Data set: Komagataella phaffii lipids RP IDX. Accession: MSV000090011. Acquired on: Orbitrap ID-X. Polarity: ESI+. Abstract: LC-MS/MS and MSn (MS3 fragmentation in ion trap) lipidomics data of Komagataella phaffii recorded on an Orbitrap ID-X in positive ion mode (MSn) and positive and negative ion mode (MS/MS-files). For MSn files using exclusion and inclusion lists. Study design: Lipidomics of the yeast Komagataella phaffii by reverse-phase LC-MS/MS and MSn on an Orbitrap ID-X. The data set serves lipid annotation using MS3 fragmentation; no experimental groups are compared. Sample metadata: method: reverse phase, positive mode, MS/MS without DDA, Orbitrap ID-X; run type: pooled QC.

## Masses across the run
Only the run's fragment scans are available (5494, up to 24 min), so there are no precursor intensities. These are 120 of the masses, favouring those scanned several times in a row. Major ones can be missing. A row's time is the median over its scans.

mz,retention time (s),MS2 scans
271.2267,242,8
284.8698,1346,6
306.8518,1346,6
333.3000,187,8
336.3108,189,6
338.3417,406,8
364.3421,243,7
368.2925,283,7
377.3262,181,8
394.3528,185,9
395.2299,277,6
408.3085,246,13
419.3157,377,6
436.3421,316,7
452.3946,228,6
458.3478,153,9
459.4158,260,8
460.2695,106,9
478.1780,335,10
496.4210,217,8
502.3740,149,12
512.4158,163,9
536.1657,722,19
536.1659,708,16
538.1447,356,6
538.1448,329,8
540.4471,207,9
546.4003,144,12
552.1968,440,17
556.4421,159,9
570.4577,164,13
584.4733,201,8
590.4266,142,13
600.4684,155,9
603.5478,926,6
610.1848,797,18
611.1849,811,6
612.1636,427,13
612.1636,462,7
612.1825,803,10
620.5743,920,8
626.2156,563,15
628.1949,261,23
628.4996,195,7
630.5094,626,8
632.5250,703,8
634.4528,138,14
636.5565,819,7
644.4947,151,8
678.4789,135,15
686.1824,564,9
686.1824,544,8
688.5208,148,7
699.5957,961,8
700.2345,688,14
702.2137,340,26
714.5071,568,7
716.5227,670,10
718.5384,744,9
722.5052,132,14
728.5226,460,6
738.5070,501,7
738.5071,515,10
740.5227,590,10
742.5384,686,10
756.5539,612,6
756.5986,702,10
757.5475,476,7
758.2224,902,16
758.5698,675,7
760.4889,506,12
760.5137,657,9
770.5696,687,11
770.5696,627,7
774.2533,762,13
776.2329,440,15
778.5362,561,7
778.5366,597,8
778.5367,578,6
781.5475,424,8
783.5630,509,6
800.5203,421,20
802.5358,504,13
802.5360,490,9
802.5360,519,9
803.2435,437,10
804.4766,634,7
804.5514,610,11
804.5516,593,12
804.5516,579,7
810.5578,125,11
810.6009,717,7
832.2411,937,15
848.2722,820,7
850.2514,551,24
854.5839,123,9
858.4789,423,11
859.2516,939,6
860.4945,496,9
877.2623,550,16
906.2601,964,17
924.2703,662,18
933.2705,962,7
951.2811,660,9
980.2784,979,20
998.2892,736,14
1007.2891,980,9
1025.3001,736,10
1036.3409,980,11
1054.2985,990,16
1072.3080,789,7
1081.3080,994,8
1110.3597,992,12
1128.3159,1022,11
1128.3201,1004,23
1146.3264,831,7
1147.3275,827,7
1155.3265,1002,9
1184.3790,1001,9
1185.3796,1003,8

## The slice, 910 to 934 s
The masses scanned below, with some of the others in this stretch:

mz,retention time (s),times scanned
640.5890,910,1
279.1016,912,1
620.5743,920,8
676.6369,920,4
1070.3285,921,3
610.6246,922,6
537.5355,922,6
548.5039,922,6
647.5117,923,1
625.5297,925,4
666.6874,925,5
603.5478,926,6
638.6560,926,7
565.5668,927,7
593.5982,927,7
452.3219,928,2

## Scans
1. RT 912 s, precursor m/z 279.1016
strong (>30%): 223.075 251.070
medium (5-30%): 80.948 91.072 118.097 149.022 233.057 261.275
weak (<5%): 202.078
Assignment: Tentative composition C18H15O3+.
Peak formulas, by exact mass: m/z 149.022 C8H5O3+ | m/z 223.075 C15H11O2+ loss of C3H4O | m/z 251.070 C16H11O3+ loss of C2H4

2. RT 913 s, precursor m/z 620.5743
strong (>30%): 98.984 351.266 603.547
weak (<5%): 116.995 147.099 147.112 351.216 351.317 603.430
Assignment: Tentative composition C36H79NO4P+. Likely class: Organic phosphoric acids and derivatives.
Peak formulas, by exact mass: m/z 98.984 H4O4P+ | m/z 351.266 C18H40O4P+ | m/z 603.547 C36H76O4P+ loss of NH3

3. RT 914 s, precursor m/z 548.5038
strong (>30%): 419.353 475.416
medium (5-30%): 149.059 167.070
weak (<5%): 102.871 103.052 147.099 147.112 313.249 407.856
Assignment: Ion formula C35H66NO3+; adduct and structure open.

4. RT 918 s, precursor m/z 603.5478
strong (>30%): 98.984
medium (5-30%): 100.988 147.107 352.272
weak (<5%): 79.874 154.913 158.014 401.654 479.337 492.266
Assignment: Tentative composition C36H76O4P+. Likely class: Organic phosphoric acids and derivatives.
Structure candidates for C36H75O4P [M+H]+, most likely first: Distearyl phosphate, CCCCCCCCCCCCCCCCCCOP(=O)(O)OCCCCCCCCCCCCCCCCCC: 0.11 | not listed: 0.89
Peak formulas, by exact mass: m/z 98.984 H4O4P+

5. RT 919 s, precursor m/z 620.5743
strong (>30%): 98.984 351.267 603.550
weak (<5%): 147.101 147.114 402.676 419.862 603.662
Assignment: C36H79NO4P+; most likely C36H75O4P as [M+NH4]+. No structure assigned.

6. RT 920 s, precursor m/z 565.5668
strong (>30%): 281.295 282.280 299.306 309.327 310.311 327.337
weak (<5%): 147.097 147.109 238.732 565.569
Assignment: Ion formula C36H73N2O2+; adduct and structure open.

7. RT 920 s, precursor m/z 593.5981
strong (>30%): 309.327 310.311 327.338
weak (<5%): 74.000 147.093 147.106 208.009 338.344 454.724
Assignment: Ion formula C38H77N2O2+; adduct and structure open.

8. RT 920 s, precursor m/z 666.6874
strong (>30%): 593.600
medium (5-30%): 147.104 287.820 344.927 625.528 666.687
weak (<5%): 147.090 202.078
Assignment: Likely inorganic or metal-containing ion.

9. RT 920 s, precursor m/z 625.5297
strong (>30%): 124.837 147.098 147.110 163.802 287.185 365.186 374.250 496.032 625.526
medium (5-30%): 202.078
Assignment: Tentative composition C36H75NaO4P+. This ion alone may not settle the call. Much of the strong signal is not assigned to this ion.

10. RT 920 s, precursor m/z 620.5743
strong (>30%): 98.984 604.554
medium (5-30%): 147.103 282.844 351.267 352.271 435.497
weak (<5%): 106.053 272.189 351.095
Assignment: Likely inorganic or metal-containing ion.

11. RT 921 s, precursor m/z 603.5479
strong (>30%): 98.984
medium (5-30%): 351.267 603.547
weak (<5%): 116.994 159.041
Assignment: Tentative composition C36H76O4P+.
Structure candidates for C36H75O4P [M+H]+, most likely first: Distearyl phosphate, CCCCCCCCCCCCCCCCCCOP(=O)(O)OCCCCCCCCCCCCCCCCCC: 0.37 | tris(5-propan-2-ylnonan-5-yl) phosphate, CCCCC(CCCC)(OP(=O)(OC(CCCC)(CCCC)C(C)C)OC(CCCC)(CCCC)C(C)C)C(C)C: 0.03 | tris(5-propylnonan-5-yl) phosphate, CCCCC(CCC)(CCCC)OP(=O)(OC(CCC)(CCCC)CCCC)OC(CCC)(CCCC)CCCC: 0.03 | tridodecyl phosphate, CCCCCCCCCCCCOP(=O)(OCCCCCCCCCCCC)OCCCCCCCCCCCC: 0.03 | not listed: 0.54
Peak formulas, by exact mass: m/z 98.984 H4O4P+ | m/z 603.547 C36H76O4P+ precursor

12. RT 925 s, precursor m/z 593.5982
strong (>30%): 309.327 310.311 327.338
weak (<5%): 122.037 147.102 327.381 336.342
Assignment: Ion formula C38H77N2O2+; adduct and structure open.

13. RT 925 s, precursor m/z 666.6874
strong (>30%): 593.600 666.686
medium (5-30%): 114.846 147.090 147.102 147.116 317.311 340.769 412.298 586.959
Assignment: Likely inorganic or metal-containing ion.

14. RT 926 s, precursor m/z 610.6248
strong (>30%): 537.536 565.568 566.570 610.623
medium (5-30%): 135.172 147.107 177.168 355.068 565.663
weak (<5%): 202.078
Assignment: Likely inorganic or metal-containing ion.

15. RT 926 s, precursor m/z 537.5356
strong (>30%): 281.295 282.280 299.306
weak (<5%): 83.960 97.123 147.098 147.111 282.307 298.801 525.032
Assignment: Ion formula C34H69N2O2+; adduct and structure open.

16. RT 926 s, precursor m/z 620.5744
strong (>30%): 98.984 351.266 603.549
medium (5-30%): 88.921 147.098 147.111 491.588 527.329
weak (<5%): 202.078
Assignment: C36H79NO4P+; most likely C36H75O4P as [M+NH4]+. No structure assigned.
Structure candidates for C36H75O4P [M+NH4]+, most likely first: Distearyl phosphate, CCCCCCCCCCCCCCCCCCOP(=O)(O)OCCCCCCCCCCCCCCCCCC: 0.35 | bis[7-methyl-2-(3-methylhexyl)decyl] hydrogen phosphate, CCCC(C)CCCCC(CCC(C)CCC)COP(=O)(O)OCC(CCCCC(C)CCC)CCC(C)CCC: 0.04 | not listed: 0.61
Peak formulas, by exact mass: m/z 98.984 H4O4P+ | m/z 351.266 C18H40O4P+

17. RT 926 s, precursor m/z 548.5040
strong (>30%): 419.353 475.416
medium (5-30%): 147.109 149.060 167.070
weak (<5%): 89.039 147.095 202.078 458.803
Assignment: Ion formula C35H66NO3+; adduct and structure open.

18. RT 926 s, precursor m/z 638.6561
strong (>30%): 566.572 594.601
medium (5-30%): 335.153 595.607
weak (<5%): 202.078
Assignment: Likely inorganic or metal-containing ion.

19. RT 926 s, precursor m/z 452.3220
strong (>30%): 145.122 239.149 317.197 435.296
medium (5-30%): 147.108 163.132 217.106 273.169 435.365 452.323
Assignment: Tentative composition C22H46NO8+.

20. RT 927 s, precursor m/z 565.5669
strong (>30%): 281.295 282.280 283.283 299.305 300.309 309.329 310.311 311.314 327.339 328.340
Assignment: Tentatively N-[2-(hexadecanoylamino)ethyl]octadecanamide, CCCCCCCCCCCCCCCCCC(=O)NCCNC(=O)CCCCCCCCCCCCCCC or a related isomer (C36H72N2O2, [M+H]+).

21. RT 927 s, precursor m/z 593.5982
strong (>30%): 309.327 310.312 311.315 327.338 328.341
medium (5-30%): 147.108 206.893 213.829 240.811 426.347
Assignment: Tentative composition C38H77N2O2+. This spectrum alone may not be enough to confirm it.

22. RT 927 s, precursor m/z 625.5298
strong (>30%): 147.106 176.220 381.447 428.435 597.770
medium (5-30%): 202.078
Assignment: Tentative composition C36H75NaO4P+. This ion alone may not settle the call. Much of the strong signal is not assigned to this ion.

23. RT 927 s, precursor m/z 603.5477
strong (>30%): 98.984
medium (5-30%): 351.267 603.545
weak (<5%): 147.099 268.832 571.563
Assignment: Tentative composition C36H76O4P+.
Structure candidates for C36H75O4P [M+H]+, most likely first: Distearyl phosphate, CCCCCCCCCCCCCCCCCCOP(=O)(O)OCCCCCCCCCCCCCCCCCC: 0.11 | not listed: 0.89
Peak formulas, by exact mass: m/z 98.984 H4O4P+ | m/z 603.545 C36H76O4P+ precursor

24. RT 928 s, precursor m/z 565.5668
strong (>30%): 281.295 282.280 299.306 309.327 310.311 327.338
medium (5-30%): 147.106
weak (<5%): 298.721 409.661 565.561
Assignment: Ion formula C36H73N2O2+; adduct and structure open.

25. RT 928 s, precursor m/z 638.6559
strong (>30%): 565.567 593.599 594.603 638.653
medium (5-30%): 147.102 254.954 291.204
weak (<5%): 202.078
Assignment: Likely inorganic or metal-containing ion.

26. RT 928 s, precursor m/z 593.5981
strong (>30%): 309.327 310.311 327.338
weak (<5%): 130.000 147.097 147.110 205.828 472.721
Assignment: Ion formula C38H77N2O2+; adduct and structure open.

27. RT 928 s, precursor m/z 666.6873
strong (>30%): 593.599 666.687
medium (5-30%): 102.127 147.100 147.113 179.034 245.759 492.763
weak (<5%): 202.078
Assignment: Likely inorganic or metal-containing ion.

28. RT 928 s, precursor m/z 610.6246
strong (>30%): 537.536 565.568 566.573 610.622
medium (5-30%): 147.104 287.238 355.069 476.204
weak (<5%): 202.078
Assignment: Likely inorganic or metal-containing ion.

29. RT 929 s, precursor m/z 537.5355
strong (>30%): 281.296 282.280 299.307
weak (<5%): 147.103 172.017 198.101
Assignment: Ion formula C34H69N2O2+; adduct and structure open.

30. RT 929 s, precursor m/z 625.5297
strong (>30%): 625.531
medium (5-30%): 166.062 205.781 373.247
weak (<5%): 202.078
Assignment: Tentative composition C36H75NaO4P+. This ion alone may not settle the call.

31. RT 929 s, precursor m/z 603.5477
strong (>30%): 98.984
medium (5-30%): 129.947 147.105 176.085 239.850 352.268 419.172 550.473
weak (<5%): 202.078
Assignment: Tentative composition C36H76O4P+. A better scan would help confirm this.
Peak formulas, by exact mass: m/z 98.984 H4O4P+

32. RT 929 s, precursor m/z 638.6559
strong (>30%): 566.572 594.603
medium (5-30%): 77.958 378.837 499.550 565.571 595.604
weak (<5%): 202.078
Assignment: Likely inorganic or metal-containing ion.

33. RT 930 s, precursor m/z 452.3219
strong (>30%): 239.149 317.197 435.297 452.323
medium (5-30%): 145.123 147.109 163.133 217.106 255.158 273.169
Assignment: Tentative composition C22H46NO8+.

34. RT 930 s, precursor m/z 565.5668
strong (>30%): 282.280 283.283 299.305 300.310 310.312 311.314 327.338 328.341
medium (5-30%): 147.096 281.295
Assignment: Ion formula C36H73N2O2+; adduct and structure open. Much of the strong signal is not assigned to this ion.

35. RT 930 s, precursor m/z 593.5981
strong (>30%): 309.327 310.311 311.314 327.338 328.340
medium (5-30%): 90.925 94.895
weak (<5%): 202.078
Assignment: Tentative composition C38H77N2O2+. This spectrum alone may not be enough to confirm it.

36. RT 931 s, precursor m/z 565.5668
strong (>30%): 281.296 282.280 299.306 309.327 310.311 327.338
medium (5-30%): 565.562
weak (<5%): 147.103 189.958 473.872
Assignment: Ion formula C36H73N2O2+; adduct and structure open.

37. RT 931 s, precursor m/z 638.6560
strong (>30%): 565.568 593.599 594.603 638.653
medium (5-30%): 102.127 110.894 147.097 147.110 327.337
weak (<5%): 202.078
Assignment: Likely inorganic or metal-containing ion.

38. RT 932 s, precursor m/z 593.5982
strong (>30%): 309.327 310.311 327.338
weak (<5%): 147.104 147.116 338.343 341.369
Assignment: Ion formula C38H77N2O2+; adduct and structure open.

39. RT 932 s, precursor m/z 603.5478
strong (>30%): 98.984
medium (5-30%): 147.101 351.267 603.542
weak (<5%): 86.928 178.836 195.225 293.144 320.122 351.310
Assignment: Tentative composition C36H76O4P+.
Structure candidates for C36H75O4P [M+H]+, most likely first: Distearyl phosphate, CCCCCCCCCCCCCCCCCCOP(=O)(O)OCCCCCCCCCCCCCCCCCC: 0.11 | not listed: 0.89
Peak formulas, by exact mass: m/z 98.984 H4O4P+ | m/z 603.542 C36H76O4P+ precursor

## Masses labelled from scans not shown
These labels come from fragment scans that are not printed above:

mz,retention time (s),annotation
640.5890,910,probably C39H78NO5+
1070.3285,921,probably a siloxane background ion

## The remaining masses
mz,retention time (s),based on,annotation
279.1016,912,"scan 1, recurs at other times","tentatively C18H15O3+ (perhaps background, or a peak's tail)"
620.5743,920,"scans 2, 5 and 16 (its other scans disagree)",probably C36H75O4P [M+NH4]+
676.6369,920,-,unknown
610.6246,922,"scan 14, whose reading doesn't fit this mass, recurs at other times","unknown (perhaps background, or a peak's tail)"
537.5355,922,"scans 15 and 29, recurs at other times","probably C34H69N2O2+ (perhaps background, or a peak's tail)"
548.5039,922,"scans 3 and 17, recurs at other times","probably C35H66NO3+ (perhaps background, or a peak's tail)"
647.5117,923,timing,probably [M+2Na-H]+ of the molecule that gives 620.5743 (C36H75O4P)
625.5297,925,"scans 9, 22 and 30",tentatively C36H75NaO4P+ (the spectrum may be mixed)
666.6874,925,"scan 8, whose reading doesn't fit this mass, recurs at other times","unknown (perhaps background, or a peak's tail)"
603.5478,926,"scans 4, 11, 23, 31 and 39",tentatively C36H76O4P+
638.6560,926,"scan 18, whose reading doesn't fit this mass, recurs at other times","unknown (perhaps background, or a peak's tail)"
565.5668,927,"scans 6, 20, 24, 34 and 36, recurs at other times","tentatively N-[2-(hexadecanoylamino)ethyl]octadecanamide or an isomer, C36H72N2O2 [M+H]+, usually a lab contaminant (perhaps background, or a peak's tail)"
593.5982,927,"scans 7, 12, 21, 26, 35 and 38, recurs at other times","probably C38H77N2O2+ (perhaps background, or a peak's tail)"
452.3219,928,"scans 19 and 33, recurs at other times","tentatively C22H46NO8+ (perhaps background, or a peak's tail)"

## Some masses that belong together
- At 920 s, 2 masses probably come from one molecule, C36H75O4P: 620.5743 [M+NH4]+ and 647.5117 [M+2Na-H]+.